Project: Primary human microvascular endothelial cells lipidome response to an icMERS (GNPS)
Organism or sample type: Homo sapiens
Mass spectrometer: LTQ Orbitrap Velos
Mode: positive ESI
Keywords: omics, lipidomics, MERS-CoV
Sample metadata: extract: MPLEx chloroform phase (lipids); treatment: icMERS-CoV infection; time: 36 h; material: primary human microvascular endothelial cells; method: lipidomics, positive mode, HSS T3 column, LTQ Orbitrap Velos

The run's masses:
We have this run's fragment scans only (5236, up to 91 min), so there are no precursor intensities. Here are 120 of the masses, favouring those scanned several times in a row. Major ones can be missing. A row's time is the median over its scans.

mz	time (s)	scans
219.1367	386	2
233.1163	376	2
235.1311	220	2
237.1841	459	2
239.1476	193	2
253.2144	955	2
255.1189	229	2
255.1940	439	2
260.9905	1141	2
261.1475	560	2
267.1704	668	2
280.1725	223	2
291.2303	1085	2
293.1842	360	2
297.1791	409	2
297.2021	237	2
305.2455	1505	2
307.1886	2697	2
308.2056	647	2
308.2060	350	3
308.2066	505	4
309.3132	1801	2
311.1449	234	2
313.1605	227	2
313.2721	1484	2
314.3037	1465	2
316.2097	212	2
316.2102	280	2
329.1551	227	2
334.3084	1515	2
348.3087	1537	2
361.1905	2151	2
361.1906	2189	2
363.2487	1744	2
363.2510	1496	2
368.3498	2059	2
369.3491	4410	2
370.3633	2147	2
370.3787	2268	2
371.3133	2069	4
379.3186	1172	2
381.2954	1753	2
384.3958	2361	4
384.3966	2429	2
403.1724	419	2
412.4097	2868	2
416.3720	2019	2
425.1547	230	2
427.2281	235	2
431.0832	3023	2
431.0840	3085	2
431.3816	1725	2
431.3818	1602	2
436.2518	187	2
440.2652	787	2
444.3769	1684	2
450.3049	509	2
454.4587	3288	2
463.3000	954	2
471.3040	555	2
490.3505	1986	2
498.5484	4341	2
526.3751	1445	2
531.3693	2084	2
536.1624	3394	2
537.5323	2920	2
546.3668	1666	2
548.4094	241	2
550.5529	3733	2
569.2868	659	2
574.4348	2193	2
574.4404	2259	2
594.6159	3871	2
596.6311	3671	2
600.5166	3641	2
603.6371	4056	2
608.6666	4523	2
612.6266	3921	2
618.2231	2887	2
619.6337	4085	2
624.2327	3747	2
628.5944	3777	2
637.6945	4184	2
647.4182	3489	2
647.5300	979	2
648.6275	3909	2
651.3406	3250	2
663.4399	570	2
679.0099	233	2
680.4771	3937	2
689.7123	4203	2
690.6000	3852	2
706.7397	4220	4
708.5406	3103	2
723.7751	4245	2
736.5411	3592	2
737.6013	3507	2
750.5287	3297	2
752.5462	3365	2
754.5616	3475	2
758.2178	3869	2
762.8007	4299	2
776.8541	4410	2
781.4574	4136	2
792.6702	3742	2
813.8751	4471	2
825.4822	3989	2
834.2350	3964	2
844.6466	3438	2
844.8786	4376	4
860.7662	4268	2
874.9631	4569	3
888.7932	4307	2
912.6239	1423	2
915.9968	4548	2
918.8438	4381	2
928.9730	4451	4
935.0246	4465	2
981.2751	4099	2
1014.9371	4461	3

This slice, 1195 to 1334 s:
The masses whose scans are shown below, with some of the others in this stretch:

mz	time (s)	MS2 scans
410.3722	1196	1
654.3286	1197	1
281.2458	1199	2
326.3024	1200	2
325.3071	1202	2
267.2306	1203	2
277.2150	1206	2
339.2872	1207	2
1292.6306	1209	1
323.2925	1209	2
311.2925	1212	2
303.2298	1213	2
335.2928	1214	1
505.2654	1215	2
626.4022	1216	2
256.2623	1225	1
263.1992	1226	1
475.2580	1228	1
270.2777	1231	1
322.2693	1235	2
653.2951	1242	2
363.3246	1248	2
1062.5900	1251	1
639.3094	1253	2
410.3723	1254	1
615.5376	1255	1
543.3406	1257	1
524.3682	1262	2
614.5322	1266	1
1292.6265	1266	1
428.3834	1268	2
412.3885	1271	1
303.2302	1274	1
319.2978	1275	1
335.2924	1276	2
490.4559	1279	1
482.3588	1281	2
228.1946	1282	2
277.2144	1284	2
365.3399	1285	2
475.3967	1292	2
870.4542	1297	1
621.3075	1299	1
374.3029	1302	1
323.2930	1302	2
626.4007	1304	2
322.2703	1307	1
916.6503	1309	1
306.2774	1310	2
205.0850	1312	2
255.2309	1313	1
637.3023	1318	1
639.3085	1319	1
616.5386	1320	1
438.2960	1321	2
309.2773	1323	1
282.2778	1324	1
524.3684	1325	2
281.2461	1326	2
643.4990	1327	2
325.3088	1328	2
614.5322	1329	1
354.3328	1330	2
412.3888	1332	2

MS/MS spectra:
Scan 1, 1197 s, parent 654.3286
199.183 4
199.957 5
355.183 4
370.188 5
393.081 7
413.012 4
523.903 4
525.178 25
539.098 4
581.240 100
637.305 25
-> Tentative composition C33H54NO8P2+.
Candidates for C33H50O8P2 [M+NH4]+, with the chance of each: 33% CC(C)(C)c1ccc(OP2(=O)OCC3(CO2)COP(=O)(Oc2ccc(C(C)(C)C)cc2C(C)(C)C)OC3)c(C(C)(C)C)c1 | 67% other
Annotated peaks: 637.305 C33H51O8P2+ | 581.240 C29H43O8P2+ | 525.178 C25H35O8P2+ | 370.188 C15H34NO5P2+

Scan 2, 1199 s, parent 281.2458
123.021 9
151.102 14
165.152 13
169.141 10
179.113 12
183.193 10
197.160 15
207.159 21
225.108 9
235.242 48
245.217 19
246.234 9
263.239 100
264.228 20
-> Likely formula C18H32O2 ([M+H]+, ion C18H33O2+).

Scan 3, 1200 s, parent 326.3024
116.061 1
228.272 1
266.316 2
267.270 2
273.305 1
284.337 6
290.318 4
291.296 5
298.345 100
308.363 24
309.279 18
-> Composition C20H40NO2+; not identified further. Some main peaks are unassigned, so the spectrum may be mixed.

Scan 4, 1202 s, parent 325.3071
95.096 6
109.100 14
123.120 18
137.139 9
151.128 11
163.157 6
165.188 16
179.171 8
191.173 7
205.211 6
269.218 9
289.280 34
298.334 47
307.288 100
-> Composition C21H41O2+; not identified further. A better scan would help confirm this. Some main peaks are unassigned, so the spectrum may be mixed.

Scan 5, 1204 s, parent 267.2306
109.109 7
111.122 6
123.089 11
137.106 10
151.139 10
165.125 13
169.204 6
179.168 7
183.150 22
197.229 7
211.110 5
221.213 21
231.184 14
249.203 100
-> Composition C17H31O2+; not identified further. A better scan would help confirm this. Some main peaks are unassigned, so the spectrum may be mixed.

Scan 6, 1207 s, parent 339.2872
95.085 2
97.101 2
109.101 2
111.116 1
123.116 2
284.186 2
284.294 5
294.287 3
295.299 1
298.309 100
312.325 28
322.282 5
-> Composition C21H39O3+; not identified further. A better scan would help confirm this. Some main peaks are unassigned, so the spectrum may be mixed.

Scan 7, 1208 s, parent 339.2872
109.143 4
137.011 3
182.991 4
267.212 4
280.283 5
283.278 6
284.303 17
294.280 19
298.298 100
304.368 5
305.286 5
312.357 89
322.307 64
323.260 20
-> Composition C21H39O3+; not identified further. A better scan would help confirm this. Some main peaks are unassigned, so the spectrum may be mixed.

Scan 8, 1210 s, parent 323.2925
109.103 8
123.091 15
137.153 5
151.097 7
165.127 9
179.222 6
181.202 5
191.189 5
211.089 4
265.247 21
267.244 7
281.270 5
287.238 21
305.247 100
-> Tentative composition C21H39O2+. A better scan would help confirm this. Some main peaks are unassigned, so the spectrum may be mixed.

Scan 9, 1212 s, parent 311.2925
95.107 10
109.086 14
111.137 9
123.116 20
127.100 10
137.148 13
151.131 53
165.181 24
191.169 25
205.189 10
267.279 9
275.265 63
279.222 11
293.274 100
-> Tentative composition C20H39O2+. Some main peaks are unassigned, so the spectrum may be mixed.

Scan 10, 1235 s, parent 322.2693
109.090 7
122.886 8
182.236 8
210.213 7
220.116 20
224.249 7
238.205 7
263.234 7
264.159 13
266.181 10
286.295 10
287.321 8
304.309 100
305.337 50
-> Composition C18H37NNaO2+; not identified further. Another ion of the same compound would help confirm this.

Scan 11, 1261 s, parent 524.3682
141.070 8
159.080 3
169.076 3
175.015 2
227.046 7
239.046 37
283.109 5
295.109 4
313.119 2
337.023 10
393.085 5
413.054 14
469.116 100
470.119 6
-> Composition C26H55NO7P+; not identified further. Some main peaks are unassigned, so the spectrum may be mixed.

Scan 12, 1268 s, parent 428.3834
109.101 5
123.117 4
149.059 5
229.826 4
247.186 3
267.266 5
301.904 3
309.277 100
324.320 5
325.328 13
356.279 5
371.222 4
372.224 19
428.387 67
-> Formula candidates: C24H50N3O3+, score 0.11.

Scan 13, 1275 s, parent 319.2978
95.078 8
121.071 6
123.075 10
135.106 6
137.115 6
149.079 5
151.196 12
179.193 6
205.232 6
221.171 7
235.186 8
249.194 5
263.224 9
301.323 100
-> Composition C22H39O+; not identified further. A better scan would help confirm this. Some main peaks are unassigned, so the spectrum may be mixed.

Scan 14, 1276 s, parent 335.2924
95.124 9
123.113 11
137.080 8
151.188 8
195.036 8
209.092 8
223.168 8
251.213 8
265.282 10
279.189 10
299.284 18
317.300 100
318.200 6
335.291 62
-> Composition C22H39O2+; not identified further. A better scan would help confirm this. Some main peaks are unassigned, so the spectrum may be mixed.

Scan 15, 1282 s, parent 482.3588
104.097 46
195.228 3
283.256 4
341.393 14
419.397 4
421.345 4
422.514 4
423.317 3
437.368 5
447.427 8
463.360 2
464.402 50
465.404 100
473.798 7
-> Composition C24H53NO6P+; not identified further. A better scan would help confirm this. Some main peaks are unassigned, so the spectrum may be mixed.

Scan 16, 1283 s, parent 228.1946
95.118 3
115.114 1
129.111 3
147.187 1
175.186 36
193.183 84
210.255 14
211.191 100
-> Likely formula C13H25NO2 ([M+H]+, ion C13H26NO2+). A better scan would help confirm this.
Candidates for C13H25NO2 [M+H]+, with the chance of each: 46% 13-aminotridec-8-enoic acid, NCCCCC=CCCCCCCC(=O)O | 54% other

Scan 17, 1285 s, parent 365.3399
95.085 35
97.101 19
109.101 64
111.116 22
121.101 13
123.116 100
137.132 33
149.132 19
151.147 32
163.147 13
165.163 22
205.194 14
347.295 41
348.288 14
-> Small ions: 165.163 C12H21+, 163.147 C12H19+, 151.147 C11H19+, 149.132 C11H17+, 137.132 C10H17+, 123.116 C9H15+, 121.101 C9H13+, 111.116 C8H15+, 109.101 C8H13+, 97.101 C7H13+, 95.085 C7H11+.

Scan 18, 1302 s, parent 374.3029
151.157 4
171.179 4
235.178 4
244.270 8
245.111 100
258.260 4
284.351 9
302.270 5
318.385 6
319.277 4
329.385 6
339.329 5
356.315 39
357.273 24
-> Tentative composition C22H41NNaO2+. Another ion of the same compound would help confirm this.

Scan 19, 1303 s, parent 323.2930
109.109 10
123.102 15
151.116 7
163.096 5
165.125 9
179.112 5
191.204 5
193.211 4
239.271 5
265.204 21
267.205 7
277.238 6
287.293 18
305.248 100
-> Composition C21H39O2+; not identified further. A better scan would help confirm this. Some main peaks are unassigned, so the spectrum may be mixed.

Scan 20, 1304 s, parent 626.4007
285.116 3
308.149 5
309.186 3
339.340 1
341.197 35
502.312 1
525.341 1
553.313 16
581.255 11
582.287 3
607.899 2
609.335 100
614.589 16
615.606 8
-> Composition C37H56NO7+; not identified further. A better scan would help confirm this. Some main peaks are unassigned, so the spectrum may be mixed.

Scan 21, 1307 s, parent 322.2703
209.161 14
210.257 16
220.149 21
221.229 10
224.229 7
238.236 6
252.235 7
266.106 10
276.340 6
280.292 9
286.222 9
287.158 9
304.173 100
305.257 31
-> Composition C18H37NNaO2+; not identified further. Another ion of the same compound would help confirm this.

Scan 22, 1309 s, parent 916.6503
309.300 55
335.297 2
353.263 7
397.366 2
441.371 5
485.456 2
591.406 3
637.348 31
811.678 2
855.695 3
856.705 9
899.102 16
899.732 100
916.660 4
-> Tentative composition C46H94NO16+. A better scan would help confirm this. Some main peaks are unassigned, so the spectrum may be mixed.

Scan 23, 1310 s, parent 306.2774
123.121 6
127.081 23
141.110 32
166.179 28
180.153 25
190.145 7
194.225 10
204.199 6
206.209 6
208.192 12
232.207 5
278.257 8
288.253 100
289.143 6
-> Composition C20H36NO+; not identified further. A better scan would help confirm this. Some main peaks are unassigned, so the spectrum may be mixed.

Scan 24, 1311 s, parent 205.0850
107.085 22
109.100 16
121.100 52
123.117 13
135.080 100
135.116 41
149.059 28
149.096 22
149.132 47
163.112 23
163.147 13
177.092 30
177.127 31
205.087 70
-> Composition C12H13O3+; not identified further.

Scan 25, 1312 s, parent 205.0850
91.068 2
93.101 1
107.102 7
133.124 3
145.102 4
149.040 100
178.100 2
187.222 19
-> Tentative composition C12H13O3+. A better scan would help confirm this.

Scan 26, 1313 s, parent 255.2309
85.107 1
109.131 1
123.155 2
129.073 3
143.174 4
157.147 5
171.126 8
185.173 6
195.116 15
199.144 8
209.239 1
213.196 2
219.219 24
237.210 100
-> Tentative composition C16H31O2+. A better scan would help confirm this. Some main peaks are unassigned, so the spectrum may be mixed.

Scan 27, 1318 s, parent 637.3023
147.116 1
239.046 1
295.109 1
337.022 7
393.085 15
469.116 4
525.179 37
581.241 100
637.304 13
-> Mass differences fit C4H8 to 581.241. Formula candidates: C29H49O15+, score 0.78. Top candidate: [M+H]+ of C29H48O15. If C29H49O15+: assigned ions: 581.241 C25H41O15+, 525.179 C21H33O15+, 469.116 C17H25O15+, 393.085 C11H21O15+.

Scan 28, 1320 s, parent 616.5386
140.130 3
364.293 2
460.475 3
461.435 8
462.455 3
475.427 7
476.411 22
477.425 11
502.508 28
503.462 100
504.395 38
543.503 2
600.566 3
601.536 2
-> Reads as inorganic or metal-containing ion. A better scan would help confirm this.

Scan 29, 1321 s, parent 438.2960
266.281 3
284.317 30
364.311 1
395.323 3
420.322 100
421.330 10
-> Composition C21H45NO6P+; not identified further. A better scan would help confirm this. Some main peaks are unassigned, so the spectrum may be mixed.

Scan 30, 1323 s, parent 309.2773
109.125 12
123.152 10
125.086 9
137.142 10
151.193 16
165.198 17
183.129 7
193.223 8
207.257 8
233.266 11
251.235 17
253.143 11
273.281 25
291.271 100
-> Likely formula C20H36O2 ([M+H]+, ion C20H37O2+).

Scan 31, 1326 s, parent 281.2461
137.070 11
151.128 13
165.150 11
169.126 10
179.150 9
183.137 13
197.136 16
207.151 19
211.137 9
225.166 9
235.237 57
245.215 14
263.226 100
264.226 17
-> Composition C18H33O2+; not identified further. A better scan would help confirm this. Some main peaks are unassigned, so the spectrum may be mixed.

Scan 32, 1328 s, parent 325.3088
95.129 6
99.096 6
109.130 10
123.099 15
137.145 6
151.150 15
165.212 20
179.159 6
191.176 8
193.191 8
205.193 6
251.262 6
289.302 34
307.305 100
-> Composition C21H41O2+; not identified further. A better scan would help confirm this. Some main peaks are unassigned, so the spectrum may be mixed.

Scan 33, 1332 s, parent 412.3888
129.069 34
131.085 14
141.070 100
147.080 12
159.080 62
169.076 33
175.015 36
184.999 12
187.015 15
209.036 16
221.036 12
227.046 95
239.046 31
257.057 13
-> Small ions: 141.070 C11H9+, 131.085 C10H11+, 129.069 C10H9+.

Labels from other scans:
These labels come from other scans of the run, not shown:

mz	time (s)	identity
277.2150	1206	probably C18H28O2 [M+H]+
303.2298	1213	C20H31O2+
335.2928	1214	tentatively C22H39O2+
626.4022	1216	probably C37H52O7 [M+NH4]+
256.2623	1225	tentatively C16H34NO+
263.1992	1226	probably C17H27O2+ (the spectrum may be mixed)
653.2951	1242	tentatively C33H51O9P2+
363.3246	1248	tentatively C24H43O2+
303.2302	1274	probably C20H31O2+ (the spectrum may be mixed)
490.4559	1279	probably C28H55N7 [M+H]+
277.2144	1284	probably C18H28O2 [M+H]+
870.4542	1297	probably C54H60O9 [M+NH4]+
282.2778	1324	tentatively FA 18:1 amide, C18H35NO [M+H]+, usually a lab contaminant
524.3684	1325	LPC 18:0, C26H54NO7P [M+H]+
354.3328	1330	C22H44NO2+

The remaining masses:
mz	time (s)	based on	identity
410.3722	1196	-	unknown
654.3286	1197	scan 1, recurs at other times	tentatively C33H54NO8P2+ (perhaps background, or a peak's tail)
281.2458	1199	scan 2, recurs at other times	probably C18H32O2 [M+H]+ (perhaps background, or a peak's tail)
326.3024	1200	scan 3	probably C20H40NO2+ (the spectrum may be mixed)
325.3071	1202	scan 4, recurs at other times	probably C21H41O2+ (the spectrum may be mixed) (perhaps background, or a peak's tail)
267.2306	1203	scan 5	probably C17H31O2+ (the spectrum may be mixed)
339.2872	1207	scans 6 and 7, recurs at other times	probably C21H39O3+ (the spectrum may be mixed) (perhaps background, or a peak's tail)
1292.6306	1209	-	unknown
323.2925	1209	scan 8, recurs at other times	tentatively C21H39O2+ (the spectrum may be mixed) (perhaps background, or a peak's tail)
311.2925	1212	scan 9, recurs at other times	tentatively C20H39O2+ (the spectrum may be mixed) (perhaps background, or a peak's tail)
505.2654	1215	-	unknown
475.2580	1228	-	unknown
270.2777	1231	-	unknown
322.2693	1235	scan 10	probably C18H37NNaO2+
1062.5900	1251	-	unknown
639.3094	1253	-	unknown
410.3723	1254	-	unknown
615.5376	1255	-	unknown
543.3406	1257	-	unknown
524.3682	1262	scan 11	probably C26H55NO7P+ (the spectrum may be mixed)
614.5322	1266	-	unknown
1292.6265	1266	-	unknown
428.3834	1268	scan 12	unknown
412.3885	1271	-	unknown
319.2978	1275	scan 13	probably C22H39O+ (the spectrum may be mixed)
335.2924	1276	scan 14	probably C22H39O2+ (the spectrum may be mixed)
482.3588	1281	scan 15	probably C24H53NO6P+ (the spectrum may be mixed)
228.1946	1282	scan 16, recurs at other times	probably C13H25NO2 [M+H]+ (perhaps background, or a peak's tail)
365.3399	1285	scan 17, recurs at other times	unknown (perhaps background, or a peak's tail)
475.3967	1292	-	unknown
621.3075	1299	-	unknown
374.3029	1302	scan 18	tentatively C22H41NNaO2+
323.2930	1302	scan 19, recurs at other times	probably C21H39O2+ (the spectrum may be mixed) (perhaps background, or a peak's tail)
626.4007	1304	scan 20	probably C37H56NO7+ (the spectrum may be mixed)
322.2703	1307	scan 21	probably C18H37NNaO2+
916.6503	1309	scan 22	tentatively C46H94NO16+ (the spectrum may be mixed)
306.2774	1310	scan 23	probably C20H36NO+ (the spectrum may be mixed)
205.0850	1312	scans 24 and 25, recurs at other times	probably C12H13O3+ (perhaps background, or a peak's tail)
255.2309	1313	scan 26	tentatively C16H31O2+ (the spectrum may be mixed)
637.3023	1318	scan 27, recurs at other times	unknown (perhaps background, or a peak's tail)
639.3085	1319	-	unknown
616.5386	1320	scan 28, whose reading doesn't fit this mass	unknown
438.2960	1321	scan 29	probably C21H45NO6P+ (the spectrum may be mixed)
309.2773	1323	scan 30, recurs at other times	probably C20H36O2 [M+H]+ (perhaps background, or a peak's tail)
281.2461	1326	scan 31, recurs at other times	probably C18H33O2+ (the spectrum may be mixed) (perhaps background, or a peak's tail)
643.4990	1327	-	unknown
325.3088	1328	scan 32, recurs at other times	probably C21H41O2+ (the spectrum may be mixed) (perhaps background, or a peak's tail)
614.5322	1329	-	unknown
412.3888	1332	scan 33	unknown